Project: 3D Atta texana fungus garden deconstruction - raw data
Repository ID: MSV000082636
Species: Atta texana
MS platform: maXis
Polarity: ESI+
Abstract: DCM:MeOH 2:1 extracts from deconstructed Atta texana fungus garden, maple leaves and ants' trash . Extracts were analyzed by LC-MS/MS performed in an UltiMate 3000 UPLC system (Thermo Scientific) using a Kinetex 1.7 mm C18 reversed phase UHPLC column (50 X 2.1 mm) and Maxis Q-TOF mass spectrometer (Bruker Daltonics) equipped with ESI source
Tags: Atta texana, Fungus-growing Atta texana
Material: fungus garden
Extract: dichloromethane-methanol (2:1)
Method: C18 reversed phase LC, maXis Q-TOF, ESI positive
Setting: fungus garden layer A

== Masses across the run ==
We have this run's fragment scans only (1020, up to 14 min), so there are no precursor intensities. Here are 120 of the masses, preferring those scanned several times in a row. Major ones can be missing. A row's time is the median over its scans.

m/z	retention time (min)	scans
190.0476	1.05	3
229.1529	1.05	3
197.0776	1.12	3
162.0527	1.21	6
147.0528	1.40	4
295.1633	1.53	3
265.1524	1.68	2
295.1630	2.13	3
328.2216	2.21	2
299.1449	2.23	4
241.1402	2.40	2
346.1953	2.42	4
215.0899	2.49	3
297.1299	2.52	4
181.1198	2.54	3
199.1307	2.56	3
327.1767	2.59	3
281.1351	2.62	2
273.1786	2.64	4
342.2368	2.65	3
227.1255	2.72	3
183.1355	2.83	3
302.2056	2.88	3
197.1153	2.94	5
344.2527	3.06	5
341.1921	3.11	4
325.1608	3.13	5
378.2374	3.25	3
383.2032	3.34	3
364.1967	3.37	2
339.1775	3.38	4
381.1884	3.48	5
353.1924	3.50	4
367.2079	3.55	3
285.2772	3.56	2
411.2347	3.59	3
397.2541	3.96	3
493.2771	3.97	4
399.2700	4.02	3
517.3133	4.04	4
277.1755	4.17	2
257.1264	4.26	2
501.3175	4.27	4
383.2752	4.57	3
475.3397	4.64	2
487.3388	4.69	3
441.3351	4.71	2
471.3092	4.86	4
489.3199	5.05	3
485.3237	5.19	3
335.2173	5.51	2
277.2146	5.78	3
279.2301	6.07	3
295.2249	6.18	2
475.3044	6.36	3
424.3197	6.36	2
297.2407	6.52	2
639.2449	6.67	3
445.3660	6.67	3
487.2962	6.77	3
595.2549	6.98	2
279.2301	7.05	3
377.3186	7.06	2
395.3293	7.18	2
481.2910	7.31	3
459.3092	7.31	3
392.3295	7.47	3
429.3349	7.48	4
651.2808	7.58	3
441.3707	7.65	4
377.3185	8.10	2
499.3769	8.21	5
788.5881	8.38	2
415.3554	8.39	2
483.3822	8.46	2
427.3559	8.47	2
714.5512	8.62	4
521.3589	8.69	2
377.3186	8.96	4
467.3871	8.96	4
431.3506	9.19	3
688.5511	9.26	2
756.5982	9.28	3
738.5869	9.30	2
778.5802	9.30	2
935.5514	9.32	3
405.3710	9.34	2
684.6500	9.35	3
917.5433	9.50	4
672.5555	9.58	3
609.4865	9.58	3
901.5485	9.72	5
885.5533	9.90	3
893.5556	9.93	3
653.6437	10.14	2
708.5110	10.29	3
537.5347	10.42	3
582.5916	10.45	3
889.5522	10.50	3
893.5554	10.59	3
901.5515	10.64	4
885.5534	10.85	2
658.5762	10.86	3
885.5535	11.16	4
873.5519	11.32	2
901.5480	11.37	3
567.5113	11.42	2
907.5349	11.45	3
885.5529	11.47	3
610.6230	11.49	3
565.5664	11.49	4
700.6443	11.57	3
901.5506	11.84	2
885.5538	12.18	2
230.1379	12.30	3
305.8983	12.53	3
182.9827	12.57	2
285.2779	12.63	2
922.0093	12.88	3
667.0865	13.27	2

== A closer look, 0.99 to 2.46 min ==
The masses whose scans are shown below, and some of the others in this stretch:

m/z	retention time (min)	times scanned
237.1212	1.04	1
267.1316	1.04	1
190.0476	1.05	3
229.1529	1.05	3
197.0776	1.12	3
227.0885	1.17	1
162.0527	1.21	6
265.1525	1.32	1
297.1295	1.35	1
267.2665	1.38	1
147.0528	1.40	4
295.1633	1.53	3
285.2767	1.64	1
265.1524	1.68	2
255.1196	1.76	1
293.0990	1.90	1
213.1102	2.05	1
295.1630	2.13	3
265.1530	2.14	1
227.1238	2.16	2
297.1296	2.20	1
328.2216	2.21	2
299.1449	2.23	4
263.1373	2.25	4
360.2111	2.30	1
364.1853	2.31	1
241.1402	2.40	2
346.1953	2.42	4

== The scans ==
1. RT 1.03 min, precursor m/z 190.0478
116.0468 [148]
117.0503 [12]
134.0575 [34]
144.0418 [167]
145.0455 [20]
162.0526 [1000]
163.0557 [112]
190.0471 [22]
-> Losses from the precursor: CO to 162.0526, CH2O2 to 144.0418, C2H2O3 to 116.0468. No formula scored well. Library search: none.

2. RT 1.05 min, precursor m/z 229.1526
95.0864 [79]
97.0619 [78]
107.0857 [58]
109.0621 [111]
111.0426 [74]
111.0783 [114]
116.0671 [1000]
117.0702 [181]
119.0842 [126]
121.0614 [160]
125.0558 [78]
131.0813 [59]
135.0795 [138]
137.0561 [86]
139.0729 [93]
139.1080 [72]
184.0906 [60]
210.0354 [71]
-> Fragments with one fitting formula: 131.0813 C5H11N2O2+. No formula scored well. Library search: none.

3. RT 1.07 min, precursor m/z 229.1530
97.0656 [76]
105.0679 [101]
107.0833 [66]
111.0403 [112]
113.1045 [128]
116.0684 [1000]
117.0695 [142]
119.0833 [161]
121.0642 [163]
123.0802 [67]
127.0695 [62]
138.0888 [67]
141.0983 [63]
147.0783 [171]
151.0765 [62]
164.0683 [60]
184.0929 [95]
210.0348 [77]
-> Ion formula probably C11H21N2O3+. A better scan would help confirm this. Some main peaks are unassigned, so the spectrum may be mixed.

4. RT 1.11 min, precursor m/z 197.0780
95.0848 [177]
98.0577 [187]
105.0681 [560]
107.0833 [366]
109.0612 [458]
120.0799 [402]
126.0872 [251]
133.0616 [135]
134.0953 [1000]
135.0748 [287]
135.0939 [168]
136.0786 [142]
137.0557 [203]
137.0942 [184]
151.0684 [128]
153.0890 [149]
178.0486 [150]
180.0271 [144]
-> Losses from the precursor: CO2 to 153.0890, CH2O2 + H2O to 133.0616. Fragments with one fitting formula: 120.0799 C8H10N+, 95.0848 C7H11+. Commonly read as 120.0799 (phenylalanine immonium), though other structures fit. No formula scored well. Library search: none.

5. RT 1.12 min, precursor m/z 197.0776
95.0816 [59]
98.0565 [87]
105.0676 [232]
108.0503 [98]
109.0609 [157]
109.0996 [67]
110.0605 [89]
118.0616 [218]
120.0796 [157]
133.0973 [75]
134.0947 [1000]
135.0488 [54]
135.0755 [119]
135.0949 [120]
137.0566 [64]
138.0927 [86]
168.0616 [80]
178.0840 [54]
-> No formula scored well. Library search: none.

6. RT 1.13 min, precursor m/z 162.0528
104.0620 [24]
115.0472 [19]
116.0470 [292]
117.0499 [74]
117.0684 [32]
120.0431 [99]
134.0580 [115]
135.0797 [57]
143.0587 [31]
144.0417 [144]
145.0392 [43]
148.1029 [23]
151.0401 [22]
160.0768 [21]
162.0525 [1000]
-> C7H9NNaO2+; most likely C7H9NO2 as [M+Na]+. No structure assigned. A better scan would help confirm this. Confidence 0.79.
Peaks:
162.0525 C7H9NNaO2+ precursor
144.0417 C7H7NNaO+ (loss of H2O)
134.0580 C6H9NNaO+ (loss of CO)
116.0470 C6H7NNa+ (loss of CH2O2)
Candidates for C7H9NO2 [M+Na]+, with the chance of each:
Ethyl 1H-pyrrole-2-carboxylate, CCOC(=O)c1ccc[nH]1, p=0.17
N-ethyl-2-Furancarboxamide, CCNC(=O)c1ccco1, p=0.03
not listed, p=0.80

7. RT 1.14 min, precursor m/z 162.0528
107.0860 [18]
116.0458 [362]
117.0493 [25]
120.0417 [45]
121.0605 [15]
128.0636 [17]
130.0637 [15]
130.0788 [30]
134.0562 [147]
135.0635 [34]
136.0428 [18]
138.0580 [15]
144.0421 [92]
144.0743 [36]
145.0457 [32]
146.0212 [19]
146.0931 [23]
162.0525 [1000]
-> Composition C7H9NNaO2+; not identified further. A better scan would help confirm this.

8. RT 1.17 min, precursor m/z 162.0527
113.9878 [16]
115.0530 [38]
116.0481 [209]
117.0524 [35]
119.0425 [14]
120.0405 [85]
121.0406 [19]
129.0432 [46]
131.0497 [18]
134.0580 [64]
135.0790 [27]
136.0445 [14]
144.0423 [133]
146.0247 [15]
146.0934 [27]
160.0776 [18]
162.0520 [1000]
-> Composition C7H9NNaO2+; not identified further. A better scan would help confirm this.

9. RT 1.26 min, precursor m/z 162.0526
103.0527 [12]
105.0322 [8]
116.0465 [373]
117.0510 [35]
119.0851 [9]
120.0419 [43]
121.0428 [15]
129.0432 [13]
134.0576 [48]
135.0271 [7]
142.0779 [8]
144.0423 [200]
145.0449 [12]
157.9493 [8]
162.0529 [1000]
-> C7H9NNaO2+; most likely C7H9NO2 as [M+Na]+. No structure assigned. A better scan would help confirm this. Confidence 0.78.
Peaks:
162.0529 C7H9NNaO2+ precursor
144.0423 C7H7NNaO+ (loss of H2O)
134.0576 C6H9NNaO+ (loss of CO)
120.0419 C5H7NNaO+ (loss of C2H2O)
116.0465 C6H7NNa+ (loss of CH2O2)
Candidates for C7H9NO2 [M+Na]+, with the chance of each:
anilinomethanediol, OC(O)Nc1ccccc1, p=0.08
2-pyridin-2-ylethane-1,1-diol, OC(O)Cc1ccccn1, p=0.03
not listed, p=0.89

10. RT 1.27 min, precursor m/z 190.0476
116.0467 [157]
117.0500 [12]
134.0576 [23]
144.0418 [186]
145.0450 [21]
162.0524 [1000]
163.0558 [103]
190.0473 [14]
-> Losses from the precursor: CO to 162.0524, CH2O2 to 144.0418, C2H2O3 to 116.0467. Tentative formulas, best first: C8H9NNaO3+, score 0.08. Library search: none.

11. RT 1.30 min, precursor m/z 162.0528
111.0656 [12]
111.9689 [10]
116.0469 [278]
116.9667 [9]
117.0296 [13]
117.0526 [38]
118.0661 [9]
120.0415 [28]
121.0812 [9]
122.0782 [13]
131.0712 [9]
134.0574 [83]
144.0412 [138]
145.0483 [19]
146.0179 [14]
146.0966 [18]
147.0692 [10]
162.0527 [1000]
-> C7H9NNaO2+; most likely C7H9NO2 as [M+Na]+. No structure assigned. A better scan would help confirm this. Confidence 0.77.
Peaks:
162.0527 C7H9NNaO2+ precursor
144.0412 C7H7NNaO+ (loss of H2O)
134.0574 C6H9NNaO+ (loss of CO)
120.0415 C5H7NNaO+ (loss of C2H2O)
116.0469 C6H7NNa+ (loss of CH2O2)
Candidates for C7H9NO2 [M+Na]+, with the chance of each:
anilinomethanediol, OC(O)Nc1ccccc1, p=0.08
2-pyridin-2-ylethane-1,1-diol, OC(O)Cc1ccccn1, p=0.03
not listed, p=0.89

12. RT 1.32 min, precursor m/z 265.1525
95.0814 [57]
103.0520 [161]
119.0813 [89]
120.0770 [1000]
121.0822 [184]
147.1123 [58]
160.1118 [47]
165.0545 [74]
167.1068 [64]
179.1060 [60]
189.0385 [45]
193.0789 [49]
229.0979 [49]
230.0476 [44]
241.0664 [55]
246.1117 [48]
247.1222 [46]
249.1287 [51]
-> Fragments with one fitting formula: 147.1123 C6H15N2O2+, 119.0813 C4H11N2O2+. No formula scored well. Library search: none.

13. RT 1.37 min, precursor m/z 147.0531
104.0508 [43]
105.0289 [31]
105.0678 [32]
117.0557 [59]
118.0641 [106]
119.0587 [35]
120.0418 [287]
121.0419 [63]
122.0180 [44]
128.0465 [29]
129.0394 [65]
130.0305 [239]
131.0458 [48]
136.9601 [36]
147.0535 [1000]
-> Ion formula probably C6H8N2NaO+. A better scan would help confirm this.

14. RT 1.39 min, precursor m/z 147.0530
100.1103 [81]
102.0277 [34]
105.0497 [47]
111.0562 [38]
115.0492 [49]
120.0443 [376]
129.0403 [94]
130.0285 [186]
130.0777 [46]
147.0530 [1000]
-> Ion formula probably C6H8N2NaO+. A better scan would help confirm this.

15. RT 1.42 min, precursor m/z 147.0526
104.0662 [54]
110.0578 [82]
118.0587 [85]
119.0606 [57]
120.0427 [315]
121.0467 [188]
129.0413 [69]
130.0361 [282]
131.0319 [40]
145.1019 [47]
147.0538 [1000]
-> Ion formula probably C6H8N2NaO+. A better scan would help confirm this.

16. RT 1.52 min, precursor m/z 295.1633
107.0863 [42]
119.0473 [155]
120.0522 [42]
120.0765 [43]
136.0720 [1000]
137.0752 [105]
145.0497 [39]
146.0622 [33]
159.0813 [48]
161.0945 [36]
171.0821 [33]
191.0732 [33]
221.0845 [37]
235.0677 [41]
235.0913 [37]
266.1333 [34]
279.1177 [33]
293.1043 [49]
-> C15H23N2O4+; most likely C15H22N2O4 as [M+H]+. No structure assigned. A better scan would help confirm this. Confidence 0.88.
Peaks:
159.0813 C11H11O+ (loss of C4H12N2O3)
107.0863 C8H11+ (loss of C7H12N2O4)

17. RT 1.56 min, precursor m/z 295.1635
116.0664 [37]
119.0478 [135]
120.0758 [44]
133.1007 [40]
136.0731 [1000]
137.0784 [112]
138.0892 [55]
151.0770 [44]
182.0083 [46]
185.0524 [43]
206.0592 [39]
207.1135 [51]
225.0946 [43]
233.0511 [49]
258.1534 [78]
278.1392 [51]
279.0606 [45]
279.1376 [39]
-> Ion formula probably C15H23N2O4+. Confidence 0.65.
Peaks:
278.1392 C15H20NO4+ (loss of NH3)
207.1135 C11H15N2O2+ (loss of C4H8O2)

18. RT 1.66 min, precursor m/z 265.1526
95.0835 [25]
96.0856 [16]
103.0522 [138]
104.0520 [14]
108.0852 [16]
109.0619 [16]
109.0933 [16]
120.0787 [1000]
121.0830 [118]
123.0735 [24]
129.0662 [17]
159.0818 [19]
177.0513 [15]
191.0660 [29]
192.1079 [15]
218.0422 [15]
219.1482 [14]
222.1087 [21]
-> [M+H]+ of C14H20N2O3; probably Phenylalanylvaline, CC(C)C(NC(=O)C(N)Cc1ccccc1)C(=O)O or a near isomer. Confidence 0.73. Class: Carboxylic acids and derivatives. A better scan would help confirm this.

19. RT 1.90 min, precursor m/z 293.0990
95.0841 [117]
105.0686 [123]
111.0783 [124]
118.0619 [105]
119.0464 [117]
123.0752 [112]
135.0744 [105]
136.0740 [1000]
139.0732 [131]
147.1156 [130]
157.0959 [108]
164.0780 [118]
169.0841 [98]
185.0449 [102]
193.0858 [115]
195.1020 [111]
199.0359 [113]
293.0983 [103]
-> No formula scored well. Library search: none.

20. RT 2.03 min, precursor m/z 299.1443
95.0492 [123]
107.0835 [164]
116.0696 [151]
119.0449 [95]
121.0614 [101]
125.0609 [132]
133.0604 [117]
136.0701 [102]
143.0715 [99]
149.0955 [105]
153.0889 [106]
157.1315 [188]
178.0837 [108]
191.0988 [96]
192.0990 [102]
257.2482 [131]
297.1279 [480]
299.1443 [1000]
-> Fragments with one fitting formula: 95.0492 C6H7O+. No formula scored well. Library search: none.

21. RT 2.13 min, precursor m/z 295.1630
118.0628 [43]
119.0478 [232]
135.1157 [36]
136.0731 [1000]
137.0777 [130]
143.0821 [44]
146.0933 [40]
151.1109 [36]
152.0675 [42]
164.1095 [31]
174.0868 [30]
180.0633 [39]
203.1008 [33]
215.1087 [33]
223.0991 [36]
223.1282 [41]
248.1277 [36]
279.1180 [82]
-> C15H23N2O4+; most likely C15H22N2O4 as [M+H]+. No structure assigned. Confidence 0.90. Class: Carboxylic acids and derivatives. A better scan would help confirm this.
Peaks:
143.0821 C6H11N2O2+ (loss of C9H12O2)

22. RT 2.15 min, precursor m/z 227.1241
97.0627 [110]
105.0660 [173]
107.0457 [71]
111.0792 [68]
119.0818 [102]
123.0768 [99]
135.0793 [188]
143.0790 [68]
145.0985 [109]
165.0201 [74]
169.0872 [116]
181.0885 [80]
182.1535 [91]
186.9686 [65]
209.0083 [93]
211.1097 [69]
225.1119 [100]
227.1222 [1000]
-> Fragments with one fitting formula: 105.0660 C3H9N2O2+. No formula scored well. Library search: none.

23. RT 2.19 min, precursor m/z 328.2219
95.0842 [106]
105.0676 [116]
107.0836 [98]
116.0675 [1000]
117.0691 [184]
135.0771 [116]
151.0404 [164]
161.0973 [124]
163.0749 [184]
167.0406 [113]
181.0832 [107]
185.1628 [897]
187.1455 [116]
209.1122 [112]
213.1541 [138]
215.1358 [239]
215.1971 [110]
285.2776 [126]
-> C16H30N3O4+; most likely C16H29N3O4 as [M+H]+. No structure assigned.

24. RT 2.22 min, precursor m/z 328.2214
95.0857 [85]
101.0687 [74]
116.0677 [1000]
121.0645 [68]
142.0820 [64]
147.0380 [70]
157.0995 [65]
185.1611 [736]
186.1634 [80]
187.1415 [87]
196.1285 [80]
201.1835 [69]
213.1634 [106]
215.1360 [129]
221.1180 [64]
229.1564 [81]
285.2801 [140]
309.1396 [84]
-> Ion formula probably C16H30N3O4+.

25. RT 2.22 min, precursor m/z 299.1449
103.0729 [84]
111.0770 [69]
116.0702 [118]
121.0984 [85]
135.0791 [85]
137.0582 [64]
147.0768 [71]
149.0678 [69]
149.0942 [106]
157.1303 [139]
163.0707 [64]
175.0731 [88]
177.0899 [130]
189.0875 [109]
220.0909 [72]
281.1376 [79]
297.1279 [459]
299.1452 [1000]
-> Ion formula probably C13H24NaO6+. A better scan would help confirm this.

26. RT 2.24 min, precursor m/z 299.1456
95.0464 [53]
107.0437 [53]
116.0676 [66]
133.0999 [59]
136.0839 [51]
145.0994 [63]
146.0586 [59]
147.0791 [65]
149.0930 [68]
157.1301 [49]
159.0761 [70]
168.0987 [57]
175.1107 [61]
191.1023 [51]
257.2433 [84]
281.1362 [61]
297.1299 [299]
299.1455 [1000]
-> Ion formula probably C13H24NaO6+. A better scan would help confirm this.

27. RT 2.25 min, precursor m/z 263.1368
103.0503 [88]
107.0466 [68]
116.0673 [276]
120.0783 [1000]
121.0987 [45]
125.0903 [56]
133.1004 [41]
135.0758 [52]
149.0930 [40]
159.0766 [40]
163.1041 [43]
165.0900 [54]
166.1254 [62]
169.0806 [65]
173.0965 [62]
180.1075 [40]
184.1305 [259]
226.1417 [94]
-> C12H20N2NaO3+; most likely C12H20N2O3 as [M+Na]+. No structure assigned. A better scan would help confirm this. Confidence 0.71.
Peaks:
173.0965 C12H13O+
165.0900 C10H13O2+ (loss of C2H7N2NaO)
135.0758 C4H11N2O3+ (loss of C8H9Na)
120.0783 C6H11NNa+ (loss of C6H9NO3)
107.0466 C5H8NaO+ (loss of C7H12N2O2)
103.0503 C3H7N2O2+ (loss of C9H13NaO)

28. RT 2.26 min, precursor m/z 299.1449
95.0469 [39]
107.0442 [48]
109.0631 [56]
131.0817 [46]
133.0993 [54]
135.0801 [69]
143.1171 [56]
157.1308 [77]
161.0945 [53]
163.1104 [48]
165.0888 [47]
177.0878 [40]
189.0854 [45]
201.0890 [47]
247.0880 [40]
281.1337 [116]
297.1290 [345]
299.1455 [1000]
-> Ion formula probably C13H24NaO6+. A better scan would help confirm this.

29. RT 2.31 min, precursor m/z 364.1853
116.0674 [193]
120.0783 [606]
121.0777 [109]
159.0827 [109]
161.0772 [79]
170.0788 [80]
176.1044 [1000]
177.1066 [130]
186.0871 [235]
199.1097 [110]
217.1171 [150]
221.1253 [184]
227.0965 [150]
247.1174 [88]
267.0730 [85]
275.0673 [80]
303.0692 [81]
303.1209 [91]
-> C18H26N3O5+; most likely C18H25N3O5 as [M+H]+. No structure assigned. A better scan would help confirm this. Confidence 0.80.
Peaks:
217.1171 C9H17N2O4+ (loss of C9H9NO)
199.1097 C12H13N3+•
186.0871 C7H12N3O3+ (loss of C11H14O2)
Candidates for C18H25N3O5 [M+H]+, with the chance of each:
Phe-Thr-Pro, CC(O)C(NC(=O)C(N)Cc1ccccc1)C(=O)N1CCCC1C(=O)O, p=0.38
Thr-Phe-Pro, CC(O)C(N)C(=O)NC(Cc1ccccc1)C(=O)N1CCCC1C(=O)O, p=0.08
not listed, p=0.54

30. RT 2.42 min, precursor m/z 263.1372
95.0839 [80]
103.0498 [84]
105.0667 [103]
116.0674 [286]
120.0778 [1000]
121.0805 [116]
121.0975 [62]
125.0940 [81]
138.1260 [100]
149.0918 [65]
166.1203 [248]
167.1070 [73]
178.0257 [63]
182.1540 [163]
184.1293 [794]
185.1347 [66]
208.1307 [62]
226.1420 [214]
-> Ion formula probably C14H19N2O3+. A better scan would help confirm this. Some main peaks are unassigned, so the spectrum may be mixed.

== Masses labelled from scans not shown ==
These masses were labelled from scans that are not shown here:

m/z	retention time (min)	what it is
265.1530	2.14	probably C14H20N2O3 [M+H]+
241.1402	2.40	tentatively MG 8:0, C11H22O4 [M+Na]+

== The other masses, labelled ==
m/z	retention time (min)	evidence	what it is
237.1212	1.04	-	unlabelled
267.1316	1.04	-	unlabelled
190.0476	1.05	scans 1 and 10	unlabelled
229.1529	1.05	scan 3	tentatively C11H21N2O3+ (the spectrum may be mixed)
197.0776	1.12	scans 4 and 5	unlabelled
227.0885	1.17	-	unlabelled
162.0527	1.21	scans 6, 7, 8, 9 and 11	probably C7H9NO2 [M+Na]+
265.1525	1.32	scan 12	unlabelled
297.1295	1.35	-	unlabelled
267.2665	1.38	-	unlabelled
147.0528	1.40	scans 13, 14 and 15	tentatively C6H8N2NaO+
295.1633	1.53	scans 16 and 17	probably C15H22N2O4 [M+H]+
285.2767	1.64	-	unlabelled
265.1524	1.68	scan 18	likely Phenylalanylvaline or an isomer, C14H20N2O3 [M+H]+
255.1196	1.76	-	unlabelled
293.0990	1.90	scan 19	unlabelled
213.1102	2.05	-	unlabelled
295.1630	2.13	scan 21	probably C15H22N2O4 [M+H]+
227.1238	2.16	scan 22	unlabelled
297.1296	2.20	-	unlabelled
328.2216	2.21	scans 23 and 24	probably C16H29N3O4 [M+H]+
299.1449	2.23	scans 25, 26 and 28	tentatively C13H24NaO6+
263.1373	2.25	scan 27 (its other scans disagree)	probably C12H20N2O3 [M+Na]+
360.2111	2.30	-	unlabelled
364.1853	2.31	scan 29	probably C18H25N3O5 [M+H]+
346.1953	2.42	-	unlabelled